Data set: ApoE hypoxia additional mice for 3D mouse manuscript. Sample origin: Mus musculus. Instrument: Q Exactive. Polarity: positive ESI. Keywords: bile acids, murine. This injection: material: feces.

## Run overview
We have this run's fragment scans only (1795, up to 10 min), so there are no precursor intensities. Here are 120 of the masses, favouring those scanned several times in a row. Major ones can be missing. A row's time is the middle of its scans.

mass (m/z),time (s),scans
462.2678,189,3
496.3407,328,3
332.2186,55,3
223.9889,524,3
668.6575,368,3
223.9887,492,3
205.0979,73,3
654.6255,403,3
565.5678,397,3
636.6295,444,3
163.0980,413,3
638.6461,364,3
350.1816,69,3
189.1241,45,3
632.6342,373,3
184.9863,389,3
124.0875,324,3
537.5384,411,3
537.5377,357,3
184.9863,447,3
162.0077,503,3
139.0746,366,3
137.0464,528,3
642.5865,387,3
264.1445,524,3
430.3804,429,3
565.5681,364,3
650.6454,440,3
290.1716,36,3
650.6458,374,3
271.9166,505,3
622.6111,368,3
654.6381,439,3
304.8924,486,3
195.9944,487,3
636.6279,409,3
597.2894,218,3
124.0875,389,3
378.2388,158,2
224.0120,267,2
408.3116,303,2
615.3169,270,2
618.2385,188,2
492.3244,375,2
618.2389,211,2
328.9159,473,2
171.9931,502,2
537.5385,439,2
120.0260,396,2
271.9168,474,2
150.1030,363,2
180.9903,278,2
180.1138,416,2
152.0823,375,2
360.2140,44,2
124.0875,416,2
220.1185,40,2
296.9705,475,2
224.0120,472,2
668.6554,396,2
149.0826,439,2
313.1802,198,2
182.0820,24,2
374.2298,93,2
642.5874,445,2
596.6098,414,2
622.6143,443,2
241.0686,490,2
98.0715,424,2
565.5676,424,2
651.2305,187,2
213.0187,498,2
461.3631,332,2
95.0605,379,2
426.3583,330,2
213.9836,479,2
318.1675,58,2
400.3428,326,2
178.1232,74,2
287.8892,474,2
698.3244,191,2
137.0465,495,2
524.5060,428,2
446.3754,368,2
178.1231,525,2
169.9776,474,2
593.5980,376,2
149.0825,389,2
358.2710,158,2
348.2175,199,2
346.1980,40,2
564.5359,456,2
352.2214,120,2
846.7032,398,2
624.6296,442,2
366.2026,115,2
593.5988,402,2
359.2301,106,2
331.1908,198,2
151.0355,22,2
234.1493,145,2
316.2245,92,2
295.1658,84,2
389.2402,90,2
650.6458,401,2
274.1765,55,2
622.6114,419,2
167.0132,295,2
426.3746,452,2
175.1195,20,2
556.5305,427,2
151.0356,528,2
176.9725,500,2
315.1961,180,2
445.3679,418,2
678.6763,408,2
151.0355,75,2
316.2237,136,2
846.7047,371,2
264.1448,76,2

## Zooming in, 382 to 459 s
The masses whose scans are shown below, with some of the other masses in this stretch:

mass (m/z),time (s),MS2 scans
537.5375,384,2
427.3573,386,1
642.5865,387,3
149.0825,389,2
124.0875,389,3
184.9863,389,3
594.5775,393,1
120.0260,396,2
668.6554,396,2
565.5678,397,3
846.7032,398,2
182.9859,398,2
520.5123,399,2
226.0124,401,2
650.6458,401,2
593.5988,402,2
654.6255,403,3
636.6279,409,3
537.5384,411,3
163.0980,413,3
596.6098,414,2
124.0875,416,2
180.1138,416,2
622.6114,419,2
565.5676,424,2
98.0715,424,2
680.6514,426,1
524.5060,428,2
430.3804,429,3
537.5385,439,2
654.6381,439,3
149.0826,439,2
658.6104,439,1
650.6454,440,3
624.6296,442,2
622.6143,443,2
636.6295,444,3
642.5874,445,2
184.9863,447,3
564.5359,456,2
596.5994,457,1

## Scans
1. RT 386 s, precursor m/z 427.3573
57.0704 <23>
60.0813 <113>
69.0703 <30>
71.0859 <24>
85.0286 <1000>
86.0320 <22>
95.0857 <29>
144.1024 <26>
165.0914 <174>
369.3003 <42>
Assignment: Best ion formula, uncertain: C29H47O2+.
Fragment ions:
  85.0286 C4H5O2+
  165.0914 C10H13O2+
Structure candidates for C29H46O2 [M+H]+, most likely first:
  CC(C)=CCCC(C)=CCCC(C)CCCC1(C)CCc2c(C)c(O)c(C)c(C)c2O1 (0.45)
  not listed (0.55)

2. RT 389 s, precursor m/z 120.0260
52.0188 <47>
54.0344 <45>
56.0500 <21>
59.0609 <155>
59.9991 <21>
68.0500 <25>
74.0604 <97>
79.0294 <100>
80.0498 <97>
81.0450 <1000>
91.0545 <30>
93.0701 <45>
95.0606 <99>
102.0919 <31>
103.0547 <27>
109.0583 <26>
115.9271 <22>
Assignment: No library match. No formula scored well.

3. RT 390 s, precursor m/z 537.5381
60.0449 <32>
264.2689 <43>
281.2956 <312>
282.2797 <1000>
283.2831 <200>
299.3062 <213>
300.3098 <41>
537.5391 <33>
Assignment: Tentatively N-[2-(hexadecanoylamino)ethyl]hexadecanamide, CCCCCCCCCCCCCCCC(=O)NCCNC(=O)CCCCCCCCCCCCCCC or a related isomer (C34H68N2O2, [M+H]+). Class: Fatty Acyls.
Fragment ions:
  264.2689 C18H34N+
  281.2956 C18H37N2+
  282.2797 C18H36NO+
  299.3062 C18H39N2O+
  537.5391 C34H69N2O2+ (precursor)

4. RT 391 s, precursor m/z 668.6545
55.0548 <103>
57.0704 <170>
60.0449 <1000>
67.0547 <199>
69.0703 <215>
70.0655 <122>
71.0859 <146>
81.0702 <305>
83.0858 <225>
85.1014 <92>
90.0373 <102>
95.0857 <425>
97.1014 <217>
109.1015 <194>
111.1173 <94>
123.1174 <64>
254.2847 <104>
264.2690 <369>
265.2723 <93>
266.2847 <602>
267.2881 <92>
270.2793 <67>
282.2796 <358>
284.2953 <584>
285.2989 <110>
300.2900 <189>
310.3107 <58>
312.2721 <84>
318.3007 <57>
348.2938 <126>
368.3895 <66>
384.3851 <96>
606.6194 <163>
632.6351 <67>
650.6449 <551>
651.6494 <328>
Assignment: Likely formula C42H85NO4 ([M+H]+, ion C42H86NO4+). Class: Sphingolipids.
Fragment ions:
  55.0548 C4H7+
  57.0704 C4H9+
  60.0449 C2H6NO+
  67.0547 C5H7+
  69.0703 C5H9+
  70.0655 C4H8N+
  71.0859 C5H11+
  81.0702 C6H9+
  83.0858 C6H11+
  85.1014 C6H13+
  95.0857 C7H11+
  97.1014 C7H13+
  109.1015 C8H13+
  111.1173 C8H15+
  123.1174 C9H15+
  254.2847 C17H36N+
  264.2690 C18H34N+
  266.2847 C18H36N+
  270.2793 C17H36NO+
  282.2796 C18H36NO+
  284.2953 C18H38NO+
  300.2900 C18H38NO2+
  310.3107 C20H40NO+
  318.3007 C18H40NO3+
  368.3895 C24H50NO+
  384.3851 C24H50NO2+
  606.6194 C40H80NO2+
  632.6351 C42H82NO2+
  650.6449 C42H84NO3+

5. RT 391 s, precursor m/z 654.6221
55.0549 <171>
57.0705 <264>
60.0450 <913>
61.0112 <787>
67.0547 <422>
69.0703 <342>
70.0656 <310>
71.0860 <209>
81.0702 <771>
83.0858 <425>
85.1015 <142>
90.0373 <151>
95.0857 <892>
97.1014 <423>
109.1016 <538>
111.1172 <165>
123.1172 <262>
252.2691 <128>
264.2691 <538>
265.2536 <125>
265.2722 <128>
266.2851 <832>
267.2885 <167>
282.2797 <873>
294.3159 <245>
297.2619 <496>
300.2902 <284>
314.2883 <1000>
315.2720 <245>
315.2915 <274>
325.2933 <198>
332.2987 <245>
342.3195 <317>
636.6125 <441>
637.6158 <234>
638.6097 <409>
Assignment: Best ion formula, uncertain: C44H80NO2+. This spectrum alone may not be enough to confirm it.
Fragment ions:
  55.0549 C4H7+
  57.0705 C4H9+
  67.0547 C5H7+
  69.0703 C5H9+
  71.0860 C5H11+
  81.0702 C6H9+
  83.0858 C6H11+
  85.1015 C6H13+
  95.0857 C7H11+
  97.1014 C7H13+
  109.1016 C8H13+
  111.1172 C8H15+
  123.1172 C9H15+
  252.2691 C17H34N+
  264.2691 C18H34N+
  265.2536 C18H33O+
  266.2851 C18H36N+
  282.2797 C18H36NO+
  294.3159 C20H40N+
  300.2902 C18H38NO2+
  637.6158 C44H79NO+•

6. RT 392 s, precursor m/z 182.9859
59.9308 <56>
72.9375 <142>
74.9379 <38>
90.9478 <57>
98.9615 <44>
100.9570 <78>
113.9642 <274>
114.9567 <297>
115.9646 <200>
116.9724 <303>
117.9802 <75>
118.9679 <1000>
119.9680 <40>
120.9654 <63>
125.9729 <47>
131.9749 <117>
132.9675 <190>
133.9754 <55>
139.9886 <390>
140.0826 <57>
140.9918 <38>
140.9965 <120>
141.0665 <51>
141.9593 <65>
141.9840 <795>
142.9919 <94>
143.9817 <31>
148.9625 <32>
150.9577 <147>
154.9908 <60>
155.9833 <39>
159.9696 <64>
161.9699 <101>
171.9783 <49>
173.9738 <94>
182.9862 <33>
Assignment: Likely inorganic or metal-containing ion.

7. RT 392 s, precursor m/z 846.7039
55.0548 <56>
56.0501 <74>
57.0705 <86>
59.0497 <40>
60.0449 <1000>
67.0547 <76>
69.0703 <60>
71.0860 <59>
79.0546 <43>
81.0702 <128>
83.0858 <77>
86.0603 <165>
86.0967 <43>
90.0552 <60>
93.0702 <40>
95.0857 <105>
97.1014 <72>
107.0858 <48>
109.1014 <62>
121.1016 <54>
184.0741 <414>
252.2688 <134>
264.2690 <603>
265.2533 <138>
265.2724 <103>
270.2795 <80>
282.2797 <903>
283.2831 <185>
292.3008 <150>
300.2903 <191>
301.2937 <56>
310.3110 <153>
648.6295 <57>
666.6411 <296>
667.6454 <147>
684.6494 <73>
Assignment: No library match. No formula scored well. Precursor loses C6H12O6 to 666.6411. Fragments with one fitting formula: 121.1016 C9H13+, 109.1014 C8H13+, 97.1014 C7H13+, 95.0857 C7H11+, 90.0552 C3H8NO2+, 86.0603 C4H8NO+, 83.0858 C6H11+, 81.0702 C6H9+, 71.0860 C5H11+, 69.0703 C5H9+, 67.0547 C5H7+, 60.0449 C2H6NO+, 57.0705 C4H9+, 56.0501 C3H6N+, 55.0548 C4H7+.

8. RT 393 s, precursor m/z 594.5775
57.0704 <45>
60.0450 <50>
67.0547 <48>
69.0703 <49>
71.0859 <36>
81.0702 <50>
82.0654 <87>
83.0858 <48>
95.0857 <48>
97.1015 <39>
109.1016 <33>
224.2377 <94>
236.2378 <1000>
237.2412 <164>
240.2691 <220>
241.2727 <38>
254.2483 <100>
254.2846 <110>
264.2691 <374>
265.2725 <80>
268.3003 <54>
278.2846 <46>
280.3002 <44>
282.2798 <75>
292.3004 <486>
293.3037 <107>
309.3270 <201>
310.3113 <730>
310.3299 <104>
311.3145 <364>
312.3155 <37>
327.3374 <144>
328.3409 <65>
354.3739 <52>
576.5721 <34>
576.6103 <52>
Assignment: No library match. No formula scored well. Fragments with one fitting formula: 82.0654 C5H8N+, 81.0702 C6H9+.

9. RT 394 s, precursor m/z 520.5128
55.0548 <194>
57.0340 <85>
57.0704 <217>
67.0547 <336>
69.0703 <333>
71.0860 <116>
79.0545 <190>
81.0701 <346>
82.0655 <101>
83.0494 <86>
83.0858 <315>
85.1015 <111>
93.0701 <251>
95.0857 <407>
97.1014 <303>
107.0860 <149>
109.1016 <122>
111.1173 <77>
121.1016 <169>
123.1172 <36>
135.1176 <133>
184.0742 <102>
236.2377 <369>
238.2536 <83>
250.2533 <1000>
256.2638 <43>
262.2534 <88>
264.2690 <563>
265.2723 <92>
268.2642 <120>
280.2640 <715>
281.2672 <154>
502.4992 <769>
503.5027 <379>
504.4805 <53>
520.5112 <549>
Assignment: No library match. No formula scored well. Fragments with one fitting formula: 135.1176 C10H15+, 121.1016 C9H13+, 111.1173 C8H15+, 109.1016 C8H13+, 107.0860 C8H11+, 97.1014 C7H13+, 95.0857 C7H11+, 93.0701 C7H9+, 85.1015 C6H13+, 83.0858 C6H11+, 83.0494 C5H7O+, 82.0655 C5H8N+, 81.0701 C6H9+, 79.0545 C6H7+, 71.0860 C5H11+, 69.0703 C5H9+, 67.0547 C5H7+, 57.0704 C4H9+, 57.0340 C3H5O+, 55.0548 C4H7+.

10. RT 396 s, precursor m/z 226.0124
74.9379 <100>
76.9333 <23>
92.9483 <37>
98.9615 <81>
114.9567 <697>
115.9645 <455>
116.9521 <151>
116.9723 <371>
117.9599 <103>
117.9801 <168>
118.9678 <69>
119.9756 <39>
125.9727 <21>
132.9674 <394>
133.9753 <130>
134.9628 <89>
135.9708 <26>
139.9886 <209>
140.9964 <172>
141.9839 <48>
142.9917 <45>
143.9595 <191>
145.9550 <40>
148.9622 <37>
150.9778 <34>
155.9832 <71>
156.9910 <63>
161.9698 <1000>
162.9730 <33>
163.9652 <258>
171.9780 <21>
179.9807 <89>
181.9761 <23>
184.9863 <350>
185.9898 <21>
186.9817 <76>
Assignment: Likely inorganic or metal-containing ion.

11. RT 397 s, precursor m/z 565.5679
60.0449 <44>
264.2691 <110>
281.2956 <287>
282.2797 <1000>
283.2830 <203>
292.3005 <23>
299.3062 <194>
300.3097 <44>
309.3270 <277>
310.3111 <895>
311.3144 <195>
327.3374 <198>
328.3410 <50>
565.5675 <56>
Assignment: Likely N-[2-(hexadecanoylamino)ethyl]octadecanamide, CCCCCCCCCCCCCCCCCC(=O)NCCNC(=O)CCCCCCCCCCCCCCC or a close isomer (C36H72N2O2, [M+H]+). Class: Fatty Acyls.
Fragment ions:
  60.0449 C2H6NO+
  264.2691 C18H34N+
  281.2956 C18H37N2+
  282.2797 C18H36NO+
  299.3062 C18H39N2O+
  309.3270 C20H41N2+
  310.3111 C20H40NO+
  327.3374 C20H43N2O+
  565.5675 C36H73N2O2+ (precursor)

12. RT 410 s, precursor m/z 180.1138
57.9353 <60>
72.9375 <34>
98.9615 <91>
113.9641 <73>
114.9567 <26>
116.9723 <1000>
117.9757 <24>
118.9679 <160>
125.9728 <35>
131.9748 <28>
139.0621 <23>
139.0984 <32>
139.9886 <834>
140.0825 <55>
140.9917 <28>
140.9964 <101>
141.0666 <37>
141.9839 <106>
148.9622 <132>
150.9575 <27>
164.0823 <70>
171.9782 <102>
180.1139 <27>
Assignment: Best ion formula, uncertain: C9H14N3O+. This spectrum alone may not be enough to confirm it. Some main peaks are unassigned, so the spectrum may be mixed.

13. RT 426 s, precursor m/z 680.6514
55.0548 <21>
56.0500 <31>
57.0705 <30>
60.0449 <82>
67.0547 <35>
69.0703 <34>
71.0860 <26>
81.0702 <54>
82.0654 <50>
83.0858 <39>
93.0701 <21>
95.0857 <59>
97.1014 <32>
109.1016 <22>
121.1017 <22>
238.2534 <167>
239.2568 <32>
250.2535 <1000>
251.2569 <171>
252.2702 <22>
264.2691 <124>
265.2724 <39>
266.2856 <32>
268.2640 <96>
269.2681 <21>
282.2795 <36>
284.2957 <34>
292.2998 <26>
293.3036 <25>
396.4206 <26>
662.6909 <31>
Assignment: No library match. No formula scored well. Fragments with one fitting formula: 95.0857 C7H11+, 81.0702 C6H9+, 60.0449 C2H6NO+.

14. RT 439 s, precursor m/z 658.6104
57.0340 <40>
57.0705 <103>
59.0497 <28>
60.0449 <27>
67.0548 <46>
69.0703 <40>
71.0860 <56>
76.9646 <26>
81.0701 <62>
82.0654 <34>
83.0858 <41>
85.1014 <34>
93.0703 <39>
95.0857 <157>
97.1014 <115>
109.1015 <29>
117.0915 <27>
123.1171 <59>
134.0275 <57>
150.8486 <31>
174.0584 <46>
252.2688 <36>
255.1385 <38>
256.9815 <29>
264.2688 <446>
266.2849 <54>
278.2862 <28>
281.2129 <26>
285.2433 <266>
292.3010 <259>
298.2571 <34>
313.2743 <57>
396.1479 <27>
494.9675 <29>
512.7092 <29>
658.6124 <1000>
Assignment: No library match. No formula scored well. Fragments with one fitting formula: 123.1171 C9H15+, 117.0915 C6H13O2+, 109.1015 C8H13+, 97.1014 C7H13+, 95.0857 C7H11+, 93.0703 C7H9+, 85.1014 C6H13+, 83.0858 C6H11+, 82.0654 C5H8N+, 81.0701 C6H9+, 71.0860 C5H11+, 69.0703 C5H9+, 67.0548 C5H7+, 60.0449 C2H6NO+, 59.0497 C3H7O+, 57.0705 C4H9+, 57.0340 C3H5O+.

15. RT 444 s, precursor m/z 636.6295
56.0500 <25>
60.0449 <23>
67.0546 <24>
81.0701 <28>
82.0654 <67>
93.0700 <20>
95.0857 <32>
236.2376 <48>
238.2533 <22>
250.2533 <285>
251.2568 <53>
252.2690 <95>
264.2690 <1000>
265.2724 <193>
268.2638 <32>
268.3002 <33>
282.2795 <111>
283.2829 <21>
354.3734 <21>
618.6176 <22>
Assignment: Lipid: Cer 18:1;O2/23:0 (C41H81NO3, [M+H]+). Double-bond positions are not determined.
Fragment ions:
  82.0654 C5H8N+
  236.2376 C16H30N+
  250.2533 C17H32N+
  252.2690 C17H34N+
  264.2690 C18H34N+
  282.2795 C18H36NO+

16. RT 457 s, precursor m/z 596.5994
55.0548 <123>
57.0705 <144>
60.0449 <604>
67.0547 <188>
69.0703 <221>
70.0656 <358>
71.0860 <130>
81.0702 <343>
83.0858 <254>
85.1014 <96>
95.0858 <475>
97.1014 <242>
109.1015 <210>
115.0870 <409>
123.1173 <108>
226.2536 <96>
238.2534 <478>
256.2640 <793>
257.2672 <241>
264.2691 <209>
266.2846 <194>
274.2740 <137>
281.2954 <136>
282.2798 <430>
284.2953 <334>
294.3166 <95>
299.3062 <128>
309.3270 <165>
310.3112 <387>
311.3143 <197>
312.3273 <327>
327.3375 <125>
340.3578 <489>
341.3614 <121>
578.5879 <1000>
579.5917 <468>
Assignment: Likely formula C38H77NO3 ([M+H]+, ion C38H78NO3+). Class: Sphingolipids.
Fragment ions:
  55.0548 C4H7+
  57.0705 C4H9+
  60.0449 C2H6NO+
  67.0547 C5H7+
  69.0703 C5H9+
  70.0656 C4H8N+
  71.0860 C5H11+
  81.0702 C6H9+
  83.0858 C6H11+
  85.1014 C6H13+
  95.0858 C7H11+
  97.1014 C7H13+
  109.1015 C8H13+
  123.1173 C9H15+
  226.2536 C15H32N+
  238.2534 C16H32N+
  256.2640 C16H34NO+
  264.2691 C18H34N+
  266.2846 C18H36N+
  274.2740 C16H36NO2+
  282.2798 C18H36NO+
  284.2953 C18H38NO+
  294.3166 C20H40N+
  310.3112 C20H40NO+
  312.3273 C20H42NO+
  340.3578 C22H46NO+
  578.5879 C38H76NO2+

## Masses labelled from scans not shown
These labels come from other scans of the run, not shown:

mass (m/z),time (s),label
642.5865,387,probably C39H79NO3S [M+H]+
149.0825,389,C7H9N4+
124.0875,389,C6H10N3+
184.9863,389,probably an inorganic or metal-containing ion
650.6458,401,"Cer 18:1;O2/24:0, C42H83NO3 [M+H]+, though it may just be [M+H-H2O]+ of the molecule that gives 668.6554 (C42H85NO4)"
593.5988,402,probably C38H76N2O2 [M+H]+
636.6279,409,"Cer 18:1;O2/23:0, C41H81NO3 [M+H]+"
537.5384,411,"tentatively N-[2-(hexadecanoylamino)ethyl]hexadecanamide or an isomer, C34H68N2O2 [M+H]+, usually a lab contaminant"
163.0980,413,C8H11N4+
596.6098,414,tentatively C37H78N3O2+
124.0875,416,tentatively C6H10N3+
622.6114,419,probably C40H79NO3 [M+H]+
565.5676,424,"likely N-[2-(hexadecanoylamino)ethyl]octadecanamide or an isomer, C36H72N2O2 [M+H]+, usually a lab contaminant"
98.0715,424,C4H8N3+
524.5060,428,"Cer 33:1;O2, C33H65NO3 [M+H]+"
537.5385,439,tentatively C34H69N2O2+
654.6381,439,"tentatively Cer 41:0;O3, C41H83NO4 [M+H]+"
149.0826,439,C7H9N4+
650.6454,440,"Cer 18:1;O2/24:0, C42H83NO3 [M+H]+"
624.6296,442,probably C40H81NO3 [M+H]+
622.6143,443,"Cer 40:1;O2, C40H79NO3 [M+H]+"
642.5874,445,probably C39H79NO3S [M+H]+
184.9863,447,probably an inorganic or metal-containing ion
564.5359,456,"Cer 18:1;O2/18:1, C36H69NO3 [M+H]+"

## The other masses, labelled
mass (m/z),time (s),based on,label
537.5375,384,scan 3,"tentatively N-[2-(hexadecanoylamino)ethyl]hexadecanamide or an isomer, C34H68N2O2 [M+H]+, usually a lab contaminant"
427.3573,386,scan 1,tentatively C29H47O2+
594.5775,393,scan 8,unlabelled
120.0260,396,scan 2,unlabelled
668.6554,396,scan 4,probably C42H85NO4 [M+H]+
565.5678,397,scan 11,"likely N-[2-(hexadecanoylamino)ethyl]octadecanamide or an isomer, C36H72N2O2 [M+H]+, usually a lab contaminant"
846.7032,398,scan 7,unlabelled
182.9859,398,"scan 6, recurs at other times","probably an inorganic or metal-containing ion (perhaps background, or a peak's tail)"
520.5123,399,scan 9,unlabelled
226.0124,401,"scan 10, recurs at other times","probably an inorganic or metal-containing ion (perhaps background, or a peak's tail)"
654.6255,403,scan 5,tentatively C44H80NO2+
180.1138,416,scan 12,tentatively C9H14N3O+ (the spectrum may be mixed)
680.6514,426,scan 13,unlabelled
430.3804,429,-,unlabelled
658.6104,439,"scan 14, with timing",probably [M+Na]+ of the molecule that gives 636.6295 (Cer 18:1;O2/23:0)
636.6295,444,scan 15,"Cer 18:1;O2/23:0, C41H81NO3 [M+H]+"
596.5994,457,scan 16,probably C38H77NO3 [M+H]+

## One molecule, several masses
- At 444 s, 2 masses probably come from one molecule, Cer 18:1;O2/23:0 (C41H81NO3): 636.6295 [M+H]+ and 658.6104 [M+Na]+.